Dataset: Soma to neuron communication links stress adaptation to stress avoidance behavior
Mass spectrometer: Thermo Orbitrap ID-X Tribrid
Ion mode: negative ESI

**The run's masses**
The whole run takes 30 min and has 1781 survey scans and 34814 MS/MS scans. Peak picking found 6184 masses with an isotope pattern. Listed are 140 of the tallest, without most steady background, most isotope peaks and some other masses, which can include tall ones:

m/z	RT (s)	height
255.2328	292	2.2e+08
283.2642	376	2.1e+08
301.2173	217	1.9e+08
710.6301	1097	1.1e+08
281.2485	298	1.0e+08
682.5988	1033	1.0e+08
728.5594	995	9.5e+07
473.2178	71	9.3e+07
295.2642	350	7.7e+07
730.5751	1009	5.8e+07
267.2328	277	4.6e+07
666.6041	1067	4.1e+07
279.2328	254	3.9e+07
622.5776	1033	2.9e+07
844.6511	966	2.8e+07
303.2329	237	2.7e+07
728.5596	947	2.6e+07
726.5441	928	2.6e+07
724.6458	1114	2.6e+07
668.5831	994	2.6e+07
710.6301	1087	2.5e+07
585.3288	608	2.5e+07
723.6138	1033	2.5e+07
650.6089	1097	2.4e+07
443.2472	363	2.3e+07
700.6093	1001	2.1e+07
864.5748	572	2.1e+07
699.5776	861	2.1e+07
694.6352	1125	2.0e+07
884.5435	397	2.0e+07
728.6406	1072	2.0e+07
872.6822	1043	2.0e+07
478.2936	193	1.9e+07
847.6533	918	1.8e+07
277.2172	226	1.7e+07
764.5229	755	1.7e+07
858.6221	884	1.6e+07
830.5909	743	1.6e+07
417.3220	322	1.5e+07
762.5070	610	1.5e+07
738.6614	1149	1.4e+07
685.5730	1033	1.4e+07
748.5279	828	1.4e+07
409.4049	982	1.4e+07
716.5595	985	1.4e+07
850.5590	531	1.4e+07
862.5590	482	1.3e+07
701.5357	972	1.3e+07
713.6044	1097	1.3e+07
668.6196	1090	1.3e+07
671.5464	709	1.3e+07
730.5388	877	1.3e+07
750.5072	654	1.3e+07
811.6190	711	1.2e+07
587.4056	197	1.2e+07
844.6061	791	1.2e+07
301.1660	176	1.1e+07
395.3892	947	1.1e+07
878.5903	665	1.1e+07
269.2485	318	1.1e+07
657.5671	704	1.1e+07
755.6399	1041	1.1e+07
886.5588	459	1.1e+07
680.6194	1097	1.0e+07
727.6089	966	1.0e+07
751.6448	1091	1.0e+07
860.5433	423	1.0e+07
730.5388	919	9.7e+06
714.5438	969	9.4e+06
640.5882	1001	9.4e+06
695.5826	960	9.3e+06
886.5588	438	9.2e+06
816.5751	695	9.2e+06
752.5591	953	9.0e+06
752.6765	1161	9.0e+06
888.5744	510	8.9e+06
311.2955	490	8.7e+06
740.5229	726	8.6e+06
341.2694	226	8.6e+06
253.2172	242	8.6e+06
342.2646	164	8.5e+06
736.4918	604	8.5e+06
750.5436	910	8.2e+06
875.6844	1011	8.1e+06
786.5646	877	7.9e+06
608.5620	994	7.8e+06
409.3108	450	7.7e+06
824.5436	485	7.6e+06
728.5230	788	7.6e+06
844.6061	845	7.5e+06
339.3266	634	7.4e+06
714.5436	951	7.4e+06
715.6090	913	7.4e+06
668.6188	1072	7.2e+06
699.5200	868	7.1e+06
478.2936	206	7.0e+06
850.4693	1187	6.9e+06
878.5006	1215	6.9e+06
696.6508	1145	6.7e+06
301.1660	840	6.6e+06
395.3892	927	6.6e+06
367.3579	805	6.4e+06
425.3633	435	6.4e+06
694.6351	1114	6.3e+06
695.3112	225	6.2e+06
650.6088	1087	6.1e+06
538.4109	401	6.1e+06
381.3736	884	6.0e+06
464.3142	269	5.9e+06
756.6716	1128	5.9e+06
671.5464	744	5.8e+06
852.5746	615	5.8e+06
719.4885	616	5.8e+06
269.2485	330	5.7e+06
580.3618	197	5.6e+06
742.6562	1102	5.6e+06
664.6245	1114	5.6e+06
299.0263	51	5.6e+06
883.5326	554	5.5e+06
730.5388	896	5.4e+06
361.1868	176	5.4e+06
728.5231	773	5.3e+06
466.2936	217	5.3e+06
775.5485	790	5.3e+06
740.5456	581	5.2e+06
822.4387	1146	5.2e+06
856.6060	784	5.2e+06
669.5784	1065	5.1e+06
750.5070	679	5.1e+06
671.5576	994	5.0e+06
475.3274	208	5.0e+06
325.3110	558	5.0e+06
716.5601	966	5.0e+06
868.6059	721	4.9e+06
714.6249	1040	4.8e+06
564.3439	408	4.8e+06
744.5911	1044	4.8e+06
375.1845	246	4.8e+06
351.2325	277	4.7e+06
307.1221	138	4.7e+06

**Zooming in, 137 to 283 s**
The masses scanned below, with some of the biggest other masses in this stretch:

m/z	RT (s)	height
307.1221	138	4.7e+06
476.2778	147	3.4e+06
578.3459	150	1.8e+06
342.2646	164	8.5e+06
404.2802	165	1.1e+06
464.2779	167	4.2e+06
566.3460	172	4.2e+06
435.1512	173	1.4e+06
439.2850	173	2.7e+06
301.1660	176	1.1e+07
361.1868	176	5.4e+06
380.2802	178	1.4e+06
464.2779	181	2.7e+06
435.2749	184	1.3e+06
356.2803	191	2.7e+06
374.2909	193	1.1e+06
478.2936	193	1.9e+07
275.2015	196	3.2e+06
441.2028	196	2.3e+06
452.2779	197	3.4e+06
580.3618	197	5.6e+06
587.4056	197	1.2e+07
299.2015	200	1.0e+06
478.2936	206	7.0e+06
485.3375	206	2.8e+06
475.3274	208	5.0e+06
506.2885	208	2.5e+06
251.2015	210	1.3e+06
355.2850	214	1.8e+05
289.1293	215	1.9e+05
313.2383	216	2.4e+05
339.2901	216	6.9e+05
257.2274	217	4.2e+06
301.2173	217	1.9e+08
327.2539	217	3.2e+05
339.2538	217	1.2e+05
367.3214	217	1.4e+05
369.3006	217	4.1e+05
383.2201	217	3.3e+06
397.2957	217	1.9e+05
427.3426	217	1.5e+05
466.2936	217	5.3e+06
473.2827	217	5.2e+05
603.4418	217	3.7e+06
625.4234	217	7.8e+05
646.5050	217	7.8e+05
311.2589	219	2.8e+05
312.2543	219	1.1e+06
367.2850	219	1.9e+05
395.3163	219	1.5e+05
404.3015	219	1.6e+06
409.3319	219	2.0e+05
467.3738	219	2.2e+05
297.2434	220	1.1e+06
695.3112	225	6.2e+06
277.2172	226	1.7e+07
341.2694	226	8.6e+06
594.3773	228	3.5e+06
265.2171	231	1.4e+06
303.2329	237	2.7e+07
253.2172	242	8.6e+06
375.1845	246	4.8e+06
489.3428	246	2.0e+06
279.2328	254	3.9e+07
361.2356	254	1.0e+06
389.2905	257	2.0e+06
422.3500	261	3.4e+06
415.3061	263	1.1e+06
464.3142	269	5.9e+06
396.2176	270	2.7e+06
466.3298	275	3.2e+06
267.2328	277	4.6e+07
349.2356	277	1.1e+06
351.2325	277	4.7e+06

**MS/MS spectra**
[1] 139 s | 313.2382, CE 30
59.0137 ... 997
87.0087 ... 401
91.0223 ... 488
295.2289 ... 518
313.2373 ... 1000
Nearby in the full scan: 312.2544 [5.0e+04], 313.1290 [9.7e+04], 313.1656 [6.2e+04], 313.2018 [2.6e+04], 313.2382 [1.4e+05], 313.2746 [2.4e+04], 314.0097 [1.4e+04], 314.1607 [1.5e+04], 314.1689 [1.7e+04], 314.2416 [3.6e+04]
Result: Best ion formula, uncertain: C18H33O4-. Confidence 0.76. The spectrum may be mixed.
Peak formulas, by exact mass:
  m/z 313.2373 precursor
  m/z 87.0087 C3H3O3-
  m/z 59.0137 C2H3O2-

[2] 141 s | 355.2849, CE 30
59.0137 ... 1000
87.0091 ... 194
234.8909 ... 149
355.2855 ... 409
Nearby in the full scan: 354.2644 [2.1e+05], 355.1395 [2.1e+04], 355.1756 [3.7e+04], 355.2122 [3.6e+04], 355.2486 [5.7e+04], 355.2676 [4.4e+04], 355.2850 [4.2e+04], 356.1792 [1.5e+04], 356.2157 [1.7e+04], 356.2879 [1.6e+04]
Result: The ion is C21H39O4-. Confidence 0.97.
Peak formulas, by exact mass:
  m/z 355.2855 precursor
  m/z 87.0091 C3H3O3-
  m/z 59.0137 C2H3O2-

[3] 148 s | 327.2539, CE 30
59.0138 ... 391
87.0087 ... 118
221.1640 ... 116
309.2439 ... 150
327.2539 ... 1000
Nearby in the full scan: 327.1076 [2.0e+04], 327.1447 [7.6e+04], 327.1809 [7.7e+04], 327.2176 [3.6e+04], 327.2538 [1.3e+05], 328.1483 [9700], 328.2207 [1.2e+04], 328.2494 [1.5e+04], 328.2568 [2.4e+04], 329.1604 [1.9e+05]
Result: The ion is C19H35O4-. Confidence 0.99.
Peak formulas, by exact mass:
  m/z 327.2539 precursor
  m/z 309.2439 C19H33O3- (loss of H2O)
  m/z 87.0087 C3H3O3-
  m/z 59.0138 C2H3O2-

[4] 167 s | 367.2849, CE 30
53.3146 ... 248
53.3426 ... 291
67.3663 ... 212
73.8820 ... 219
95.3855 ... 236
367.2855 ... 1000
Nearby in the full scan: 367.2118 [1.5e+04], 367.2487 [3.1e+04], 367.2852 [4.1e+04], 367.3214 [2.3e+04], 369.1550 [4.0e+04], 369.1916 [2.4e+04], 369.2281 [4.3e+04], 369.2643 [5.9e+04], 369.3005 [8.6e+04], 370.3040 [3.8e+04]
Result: Best ion formula, uncertain: C22H39O4-. A better scan would help confirm this. Some main peaks are unassigned, so the spectrum may be mixed. The spectrum may be mixed.

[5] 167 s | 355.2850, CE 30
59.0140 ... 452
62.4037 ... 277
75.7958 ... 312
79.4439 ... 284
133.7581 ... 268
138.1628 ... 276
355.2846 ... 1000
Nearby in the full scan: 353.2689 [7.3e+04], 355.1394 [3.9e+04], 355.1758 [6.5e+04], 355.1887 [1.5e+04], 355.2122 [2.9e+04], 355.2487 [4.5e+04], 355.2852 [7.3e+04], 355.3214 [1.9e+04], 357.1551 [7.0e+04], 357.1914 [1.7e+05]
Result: The ion is C21H39O4-. A better scan would help confirm this. The spectrum may be mixed.

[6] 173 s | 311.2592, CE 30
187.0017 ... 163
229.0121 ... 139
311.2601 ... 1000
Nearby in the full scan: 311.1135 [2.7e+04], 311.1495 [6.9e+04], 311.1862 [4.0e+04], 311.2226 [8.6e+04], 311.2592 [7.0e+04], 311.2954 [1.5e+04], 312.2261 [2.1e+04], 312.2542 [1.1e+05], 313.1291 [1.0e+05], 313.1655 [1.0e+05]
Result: Best ion formula, uncertain: C19H35O3-. A better scan would help confirm this. The spectrum may be mixed.

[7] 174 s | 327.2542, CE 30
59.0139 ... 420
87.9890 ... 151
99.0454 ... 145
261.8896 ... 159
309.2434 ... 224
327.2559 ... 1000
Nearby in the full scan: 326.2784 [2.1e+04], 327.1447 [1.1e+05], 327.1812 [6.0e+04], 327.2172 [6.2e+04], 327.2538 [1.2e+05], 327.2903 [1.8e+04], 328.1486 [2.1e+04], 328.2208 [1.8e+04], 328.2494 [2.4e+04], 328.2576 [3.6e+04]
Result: Best ion formula, uncertain: C19H35O4-. Confidence 0.90. The spectrum may be mixed.
Peak formulas, by exact mass:
  m/z 327.2559 precursor
  m/z 309.2434 C19H33O3- (loss of H2O)
  m/z 99.0454 C5H7O2-
  m/z 59.0139 C2H3O2-

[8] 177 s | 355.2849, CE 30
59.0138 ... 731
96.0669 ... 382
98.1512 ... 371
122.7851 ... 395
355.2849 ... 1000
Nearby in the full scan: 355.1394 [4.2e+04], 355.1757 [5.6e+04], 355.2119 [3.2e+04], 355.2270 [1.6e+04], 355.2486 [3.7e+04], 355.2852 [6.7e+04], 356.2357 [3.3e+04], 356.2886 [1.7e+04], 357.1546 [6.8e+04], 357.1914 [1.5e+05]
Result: The ion is C21H39O4-. A better scan would help confirm this. The spectrum may be mixed.

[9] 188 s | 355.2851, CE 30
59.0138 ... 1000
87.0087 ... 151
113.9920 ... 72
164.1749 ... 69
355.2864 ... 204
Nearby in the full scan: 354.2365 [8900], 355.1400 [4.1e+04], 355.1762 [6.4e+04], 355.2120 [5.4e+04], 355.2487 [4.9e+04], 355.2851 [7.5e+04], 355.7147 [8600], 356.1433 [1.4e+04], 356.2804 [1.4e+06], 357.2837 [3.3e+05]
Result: The ion is C21H39O4-. Confidence 0.97.
Peak formulas, by exact mass:
  m/z 355.2864 precursor
  m/z 87.0087 C3H3O3-
  m/z 59.0138 C2H3O2-

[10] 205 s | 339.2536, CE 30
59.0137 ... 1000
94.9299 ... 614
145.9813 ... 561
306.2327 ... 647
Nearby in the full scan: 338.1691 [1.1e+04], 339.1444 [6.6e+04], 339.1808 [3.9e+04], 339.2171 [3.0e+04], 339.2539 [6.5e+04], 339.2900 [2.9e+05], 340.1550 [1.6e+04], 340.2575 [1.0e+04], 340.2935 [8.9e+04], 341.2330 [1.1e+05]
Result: Best ion formula, uncertain: C20H35O4-. The spectrum may be mixed.

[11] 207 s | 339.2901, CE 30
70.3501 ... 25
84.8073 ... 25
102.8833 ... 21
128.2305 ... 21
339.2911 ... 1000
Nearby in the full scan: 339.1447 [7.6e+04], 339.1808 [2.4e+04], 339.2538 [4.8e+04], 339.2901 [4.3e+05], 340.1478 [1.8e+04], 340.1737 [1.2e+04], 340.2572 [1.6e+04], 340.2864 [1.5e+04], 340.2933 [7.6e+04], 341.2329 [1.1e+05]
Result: Best ion formula, uncertain: C21H39O3-. A better scan would help confirm this.

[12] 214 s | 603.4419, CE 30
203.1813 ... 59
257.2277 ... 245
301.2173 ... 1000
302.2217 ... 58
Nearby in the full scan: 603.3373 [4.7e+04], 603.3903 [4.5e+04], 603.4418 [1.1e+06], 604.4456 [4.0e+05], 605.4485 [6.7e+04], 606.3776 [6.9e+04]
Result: The ion is C40H59O4-. Confidence 0.99.
Peak formulas, by exact mass:
  m/z 301.2173 C20H29O2-
  m/z 257.2277 C19H29-
  m/z 203.1813 C15H23-

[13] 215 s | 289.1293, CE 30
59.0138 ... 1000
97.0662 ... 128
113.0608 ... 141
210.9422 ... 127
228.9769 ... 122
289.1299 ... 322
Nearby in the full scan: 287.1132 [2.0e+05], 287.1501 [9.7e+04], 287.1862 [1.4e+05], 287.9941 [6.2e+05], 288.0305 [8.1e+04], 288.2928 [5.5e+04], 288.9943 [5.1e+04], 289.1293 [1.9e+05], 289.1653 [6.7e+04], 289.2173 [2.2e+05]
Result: Best ion formula, uncertain: C13H21O7-. Confidence 0.80. The spectrum may be mixed.
Peak formulas, by exact mass:
  m/z 289.1299 precursor
  m/z 113.0608 C6H9O2-
  m/z 97.0662 C6H9O-
  m/z 59.0138 C2H3O2-

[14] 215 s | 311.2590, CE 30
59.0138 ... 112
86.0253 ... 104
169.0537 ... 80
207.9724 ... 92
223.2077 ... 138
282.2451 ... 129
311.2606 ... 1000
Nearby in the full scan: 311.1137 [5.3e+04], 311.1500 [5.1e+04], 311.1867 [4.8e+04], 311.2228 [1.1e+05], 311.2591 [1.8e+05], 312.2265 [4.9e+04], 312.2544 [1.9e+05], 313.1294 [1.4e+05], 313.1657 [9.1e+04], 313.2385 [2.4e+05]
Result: Best ion formula, uncertain: C19H35O3-. The spectrum may be mixed.

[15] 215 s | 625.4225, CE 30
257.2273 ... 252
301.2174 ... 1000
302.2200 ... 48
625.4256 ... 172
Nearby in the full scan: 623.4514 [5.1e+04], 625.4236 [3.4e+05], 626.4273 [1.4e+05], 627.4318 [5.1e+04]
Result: The ion is C40H58NaO4-. Another ion of the same compound would help confirm this. Confidence 0.97.
Peak formulas, by exact mass:
  m/z 625.4256 precursor
  m/z 301.2174 C20H29O2-
  m/z 257.2273 C19H29-

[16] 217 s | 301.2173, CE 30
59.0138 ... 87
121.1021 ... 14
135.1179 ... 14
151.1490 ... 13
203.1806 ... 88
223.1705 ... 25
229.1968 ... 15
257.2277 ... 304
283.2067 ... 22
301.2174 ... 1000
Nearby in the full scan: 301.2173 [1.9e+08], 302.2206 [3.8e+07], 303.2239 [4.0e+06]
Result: Tentative: FA 20:5 (C20H30O2, [M-H]-).
Peak formulas, by exact mass:
  m/z 301.2174 precursor
  m/z 257.2277 C19H29- (loss of CO2)
  m/z 203.1806 C15H23- (loss of C5H6O2)
  m/z 135.1179 C10H15-
  m/z 59.0138 C2H3O2-

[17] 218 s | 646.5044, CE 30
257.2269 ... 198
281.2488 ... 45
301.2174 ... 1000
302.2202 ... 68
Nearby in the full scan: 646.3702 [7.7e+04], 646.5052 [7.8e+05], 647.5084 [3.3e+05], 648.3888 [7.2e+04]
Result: Level 4: C39H68NO6-.
Peak formulas, by exact mass:
  m/z 301.2174 C20H29O2-
  m/z 281.2488 C18H33O2-
  m/z 257.2269 C19H29-

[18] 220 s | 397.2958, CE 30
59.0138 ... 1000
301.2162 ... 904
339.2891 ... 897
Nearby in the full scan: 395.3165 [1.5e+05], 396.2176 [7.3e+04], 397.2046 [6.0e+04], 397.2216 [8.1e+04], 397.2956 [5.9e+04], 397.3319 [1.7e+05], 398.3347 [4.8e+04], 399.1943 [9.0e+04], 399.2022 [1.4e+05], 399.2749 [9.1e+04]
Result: Best ion formula, uncertain: C23H41O5-. The spectrum may be mixed.

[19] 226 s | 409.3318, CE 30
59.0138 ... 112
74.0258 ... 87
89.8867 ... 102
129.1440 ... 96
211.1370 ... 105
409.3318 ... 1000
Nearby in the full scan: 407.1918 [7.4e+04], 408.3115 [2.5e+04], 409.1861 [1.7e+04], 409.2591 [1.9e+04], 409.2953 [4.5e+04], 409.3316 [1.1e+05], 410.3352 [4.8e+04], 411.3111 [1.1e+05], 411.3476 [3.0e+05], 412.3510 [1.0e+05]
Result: Best ion formula, uncertain: C25H45O4-. A better scan would help confirm this.

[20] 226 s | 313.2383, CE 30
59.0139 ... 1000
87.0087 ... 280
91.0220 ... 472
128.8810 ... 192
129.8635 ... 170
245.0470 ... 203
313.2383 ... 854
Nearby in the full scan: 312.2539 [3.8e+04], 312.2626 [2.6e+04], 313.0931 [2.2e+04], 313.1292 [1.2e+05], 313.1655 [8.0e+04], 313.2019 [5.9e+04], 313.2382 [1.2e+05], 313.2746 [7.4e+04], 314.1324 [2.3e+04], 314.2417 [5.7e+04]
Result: Unassigned. The spectrum may be mixed.

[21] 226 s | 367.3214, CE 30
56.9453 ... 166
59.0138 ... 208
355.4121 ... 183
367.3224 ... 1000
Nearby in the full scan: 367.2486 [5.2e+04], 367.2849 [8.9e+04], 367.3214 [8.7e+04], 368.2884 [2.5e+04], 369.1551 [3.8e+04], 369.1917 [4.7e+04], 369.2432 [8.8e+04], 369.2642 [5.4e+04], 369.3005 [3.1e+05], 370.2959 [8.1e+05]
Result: Best ion formula, uncertain: C23H43O3-. A better scan would help confirm this. The spectrum may be mixed.

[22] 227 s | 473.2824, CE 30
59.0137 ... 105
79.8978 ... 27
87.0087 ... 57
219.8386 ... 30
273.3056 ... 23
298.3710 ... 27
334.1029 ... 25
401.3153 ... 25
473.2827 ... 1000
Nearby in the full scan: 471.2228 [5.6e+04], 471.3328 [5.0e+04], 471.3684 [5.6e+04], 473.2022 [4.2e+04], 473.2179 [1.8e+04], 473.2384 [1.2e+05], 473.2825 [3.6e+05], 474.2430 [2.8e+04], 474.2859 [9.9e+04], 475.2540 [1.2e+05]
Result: Formula candidates: C28H42O4P- 0.17.

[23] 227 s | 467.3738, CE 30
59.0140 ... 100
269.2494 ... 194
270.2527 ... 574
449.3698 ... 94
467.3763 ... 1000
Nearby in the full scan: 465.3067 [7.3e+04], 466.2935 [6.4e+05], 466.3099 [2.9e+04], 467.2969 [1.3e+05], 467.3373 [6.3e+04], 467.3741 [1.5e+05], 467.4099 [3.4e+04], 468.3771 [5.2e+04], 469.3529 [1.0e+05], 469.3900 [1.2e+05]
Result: Best ion formula, uncertain: C28H51O5-. A better scan would help confirm this. The spectrum may be mixed.

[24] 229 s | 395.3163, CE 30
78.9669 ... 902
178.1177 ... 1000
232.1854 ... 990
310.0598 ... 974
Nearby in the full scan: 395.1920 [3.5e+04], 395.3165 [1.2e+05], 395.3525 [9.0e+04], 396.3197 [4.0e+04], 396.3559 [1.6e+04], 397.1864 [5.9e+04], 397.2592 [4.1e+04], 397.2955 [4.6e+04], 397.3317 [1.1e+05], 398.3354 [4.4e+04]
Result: Best ion formula, uncertain: C24H43O4-. A better scan would help confirm this. The spectrum may be mixed.

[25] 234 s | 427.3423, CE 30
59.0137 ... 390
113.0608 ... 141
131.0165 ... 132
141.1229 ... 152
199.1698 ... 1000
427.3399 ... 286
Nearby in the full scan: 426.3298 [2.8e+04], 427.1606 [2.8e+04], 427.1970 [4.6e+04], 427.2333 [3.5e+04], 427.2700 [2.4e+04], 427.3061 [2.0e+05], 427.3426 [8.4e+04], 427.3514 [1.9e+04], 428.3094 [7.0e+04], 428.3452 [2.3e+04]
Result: The ion is C25H47O5-. Confidence 1.00.
Peak formulas, by exact mass:
  m/z 427.3399 precursor
  m/z 199.1698 C12H23O2-
  m/z 113.0608 C6H9O2-
  m/z 59.0137 C2H3O2-

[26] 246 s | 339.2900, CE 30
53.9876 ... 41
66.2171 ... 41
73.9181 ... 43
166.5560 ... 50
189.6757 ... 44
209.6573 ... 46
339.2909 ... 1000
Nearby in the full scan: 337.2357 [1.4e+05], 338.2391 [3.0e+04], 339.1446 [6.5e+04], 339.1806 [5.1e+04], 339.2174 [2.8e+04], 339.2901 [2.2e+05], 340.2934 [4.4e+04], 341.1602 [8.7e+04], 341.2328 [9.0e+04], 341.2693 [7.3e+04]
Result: Best ion formula, uncertain: C21H39O3-. A better scan would help confirm this.

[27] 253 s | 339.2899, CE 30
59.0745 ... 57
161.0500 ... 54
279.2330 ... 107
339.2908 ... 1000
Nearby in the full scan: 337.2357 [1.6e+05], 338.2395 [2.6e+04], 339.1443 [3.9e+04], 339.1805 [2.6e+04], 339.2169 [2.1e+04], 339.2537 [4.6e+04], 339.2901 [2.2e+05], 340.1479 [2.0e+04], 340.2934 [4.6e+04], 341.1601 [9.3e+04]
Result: The ion is C21H39O3-.

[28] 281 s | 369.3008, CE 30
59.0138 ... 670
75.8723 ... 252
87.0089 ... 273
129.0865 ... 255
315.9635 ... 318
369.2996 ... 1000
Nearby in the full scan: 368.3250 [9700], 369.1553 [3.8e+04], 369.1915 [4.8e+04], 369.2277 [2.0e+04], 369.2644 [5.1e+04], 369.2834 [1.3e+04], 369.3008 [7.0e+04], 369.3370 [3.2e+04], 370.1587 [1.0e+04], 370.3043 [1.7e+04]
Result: The ion is C22H41O4-. Confidence 0.94.
Peak formulas, by exact mass:
  m/z 369.2996 precursor
  m/z 87.0089 C3H3O3-
  m/z 59.0138 C2H3O2-

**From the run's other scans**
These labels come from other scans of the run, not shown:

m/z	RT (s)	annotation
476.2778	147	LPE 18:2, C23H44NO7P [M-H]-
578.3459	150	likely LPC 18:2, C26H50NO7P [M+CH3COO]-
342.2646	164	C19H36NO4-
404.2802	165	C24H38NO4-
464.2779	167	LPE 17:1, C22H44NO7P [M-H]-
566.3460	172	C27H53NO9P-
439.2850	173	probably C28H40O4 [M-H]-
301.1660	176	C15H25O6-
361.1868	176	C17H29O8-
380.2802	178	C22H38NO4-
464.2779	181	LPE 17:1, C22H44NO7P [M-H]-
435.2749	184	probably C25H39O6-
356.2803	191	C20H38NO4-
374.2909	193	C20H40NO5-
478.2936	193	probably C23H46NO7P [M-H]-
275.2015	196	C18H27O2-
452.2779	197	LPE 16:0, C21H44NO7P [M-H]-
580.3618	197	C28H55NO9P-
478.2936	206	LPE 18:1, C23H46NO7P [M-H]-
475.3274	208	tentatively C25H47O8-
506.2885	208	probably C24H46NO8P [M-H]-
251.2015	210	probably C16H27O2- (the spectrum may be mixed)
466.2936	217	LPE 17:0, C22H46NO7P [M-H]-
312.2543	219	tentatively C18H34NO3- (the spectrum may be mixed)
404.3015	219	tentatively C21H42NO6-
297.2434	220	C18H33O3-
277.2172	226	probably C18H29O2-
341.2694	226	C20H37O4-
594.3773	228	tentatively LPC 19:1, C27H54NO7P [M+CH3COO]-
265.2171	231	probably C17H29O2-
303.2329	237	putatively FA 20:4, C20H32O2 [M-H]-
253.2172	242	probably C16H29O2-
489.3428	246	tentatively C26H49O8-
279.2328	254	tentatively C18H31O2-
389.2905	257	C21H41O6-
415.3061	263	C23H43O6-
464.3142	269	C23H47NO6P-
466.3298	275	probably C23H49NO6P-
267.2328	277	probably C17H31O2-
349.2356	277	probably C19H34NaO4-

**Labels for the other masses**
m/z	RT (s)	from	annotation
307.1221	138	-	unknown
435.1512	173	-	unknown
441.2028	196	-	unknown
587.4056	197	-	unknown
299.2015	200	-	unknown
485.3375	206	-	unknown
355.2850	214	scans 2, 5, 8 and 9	C21H39O4-
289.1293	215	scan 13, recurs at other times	tentatively C13H21O7- (the spectrum may be mixed) (perhaps background, or a peak's tail)
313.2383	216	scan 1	tentatively C18H33O4- (the spectrum may be mixed)
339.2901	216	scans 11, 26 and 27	tentatively C21H39O3-
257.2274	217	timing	probably an in-source fragment of the molecule that gives 301.2173 (tentatively FA 20:5 or an isomer)
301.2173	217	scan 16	tentatively FA 20:5 or an isomer, C20H30O2 [M-H]-
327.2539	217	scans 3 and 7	C19H35O4-
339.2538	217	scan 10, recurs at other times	tentatively C20H35O4- (the spectrum may be mixed) (perhaps background, or a peak's tail)
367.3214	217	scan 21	tentatively C23H43O3- (the spectrum may be mixed)
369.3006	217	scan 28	C22H41O4-
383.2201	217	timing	probably [M-H+CH3COONa]- of the molecule that gives 301.2173 (tentatively FA 20:5 or an isomer)
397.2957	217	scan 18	tentatively C23H41O5- (the spectrum may be mixed)
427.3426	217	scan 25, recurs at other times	C25H47O5- (perhaps background, or a peak's tail)
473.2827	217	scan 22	unknown
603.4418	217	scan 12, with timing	probably [2M-H]- of the molecule that gives 301.2173 (tentatively FA 20:5 or an isomer)
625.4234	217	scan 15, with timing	probably [2M+Na-2H]- of the molecule that gives 301.2173 (tentatively FA 20:5 or an isomer)
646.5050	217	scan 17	C39H68NO6-
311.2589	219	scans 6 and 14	tentatively C19H35O3- (the spectrum may be mixed)
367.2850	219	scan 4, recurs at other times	tentatively C22H39O4- (the spectrum may be mixed) (perhaps background, or a peak's tail)
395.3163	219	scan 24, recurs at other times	tentatively C24H43O4- (the spectrum may be mixed) (perhaps background, or a peak's tail)
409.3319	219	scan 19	tentatively C25H45O4-
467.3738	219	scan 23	tentatively C28H51O5- (the spectrum may be mixed)
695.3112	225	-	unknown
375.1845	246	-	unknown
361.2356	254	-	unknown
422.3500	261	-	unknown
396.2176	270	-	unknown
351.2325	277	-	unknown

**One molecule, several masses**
- At 217 s, 5 masses probably come from one molecule, tentatively FA 20:5 or an isomer (C20H30O2): 301.2173 [M-H]-, 383.2201 [M-H+CH3COONa]-, 603.4418 [2M-H]-, 625.4234 [2M+Na-2H]- and 257.2274 fragment.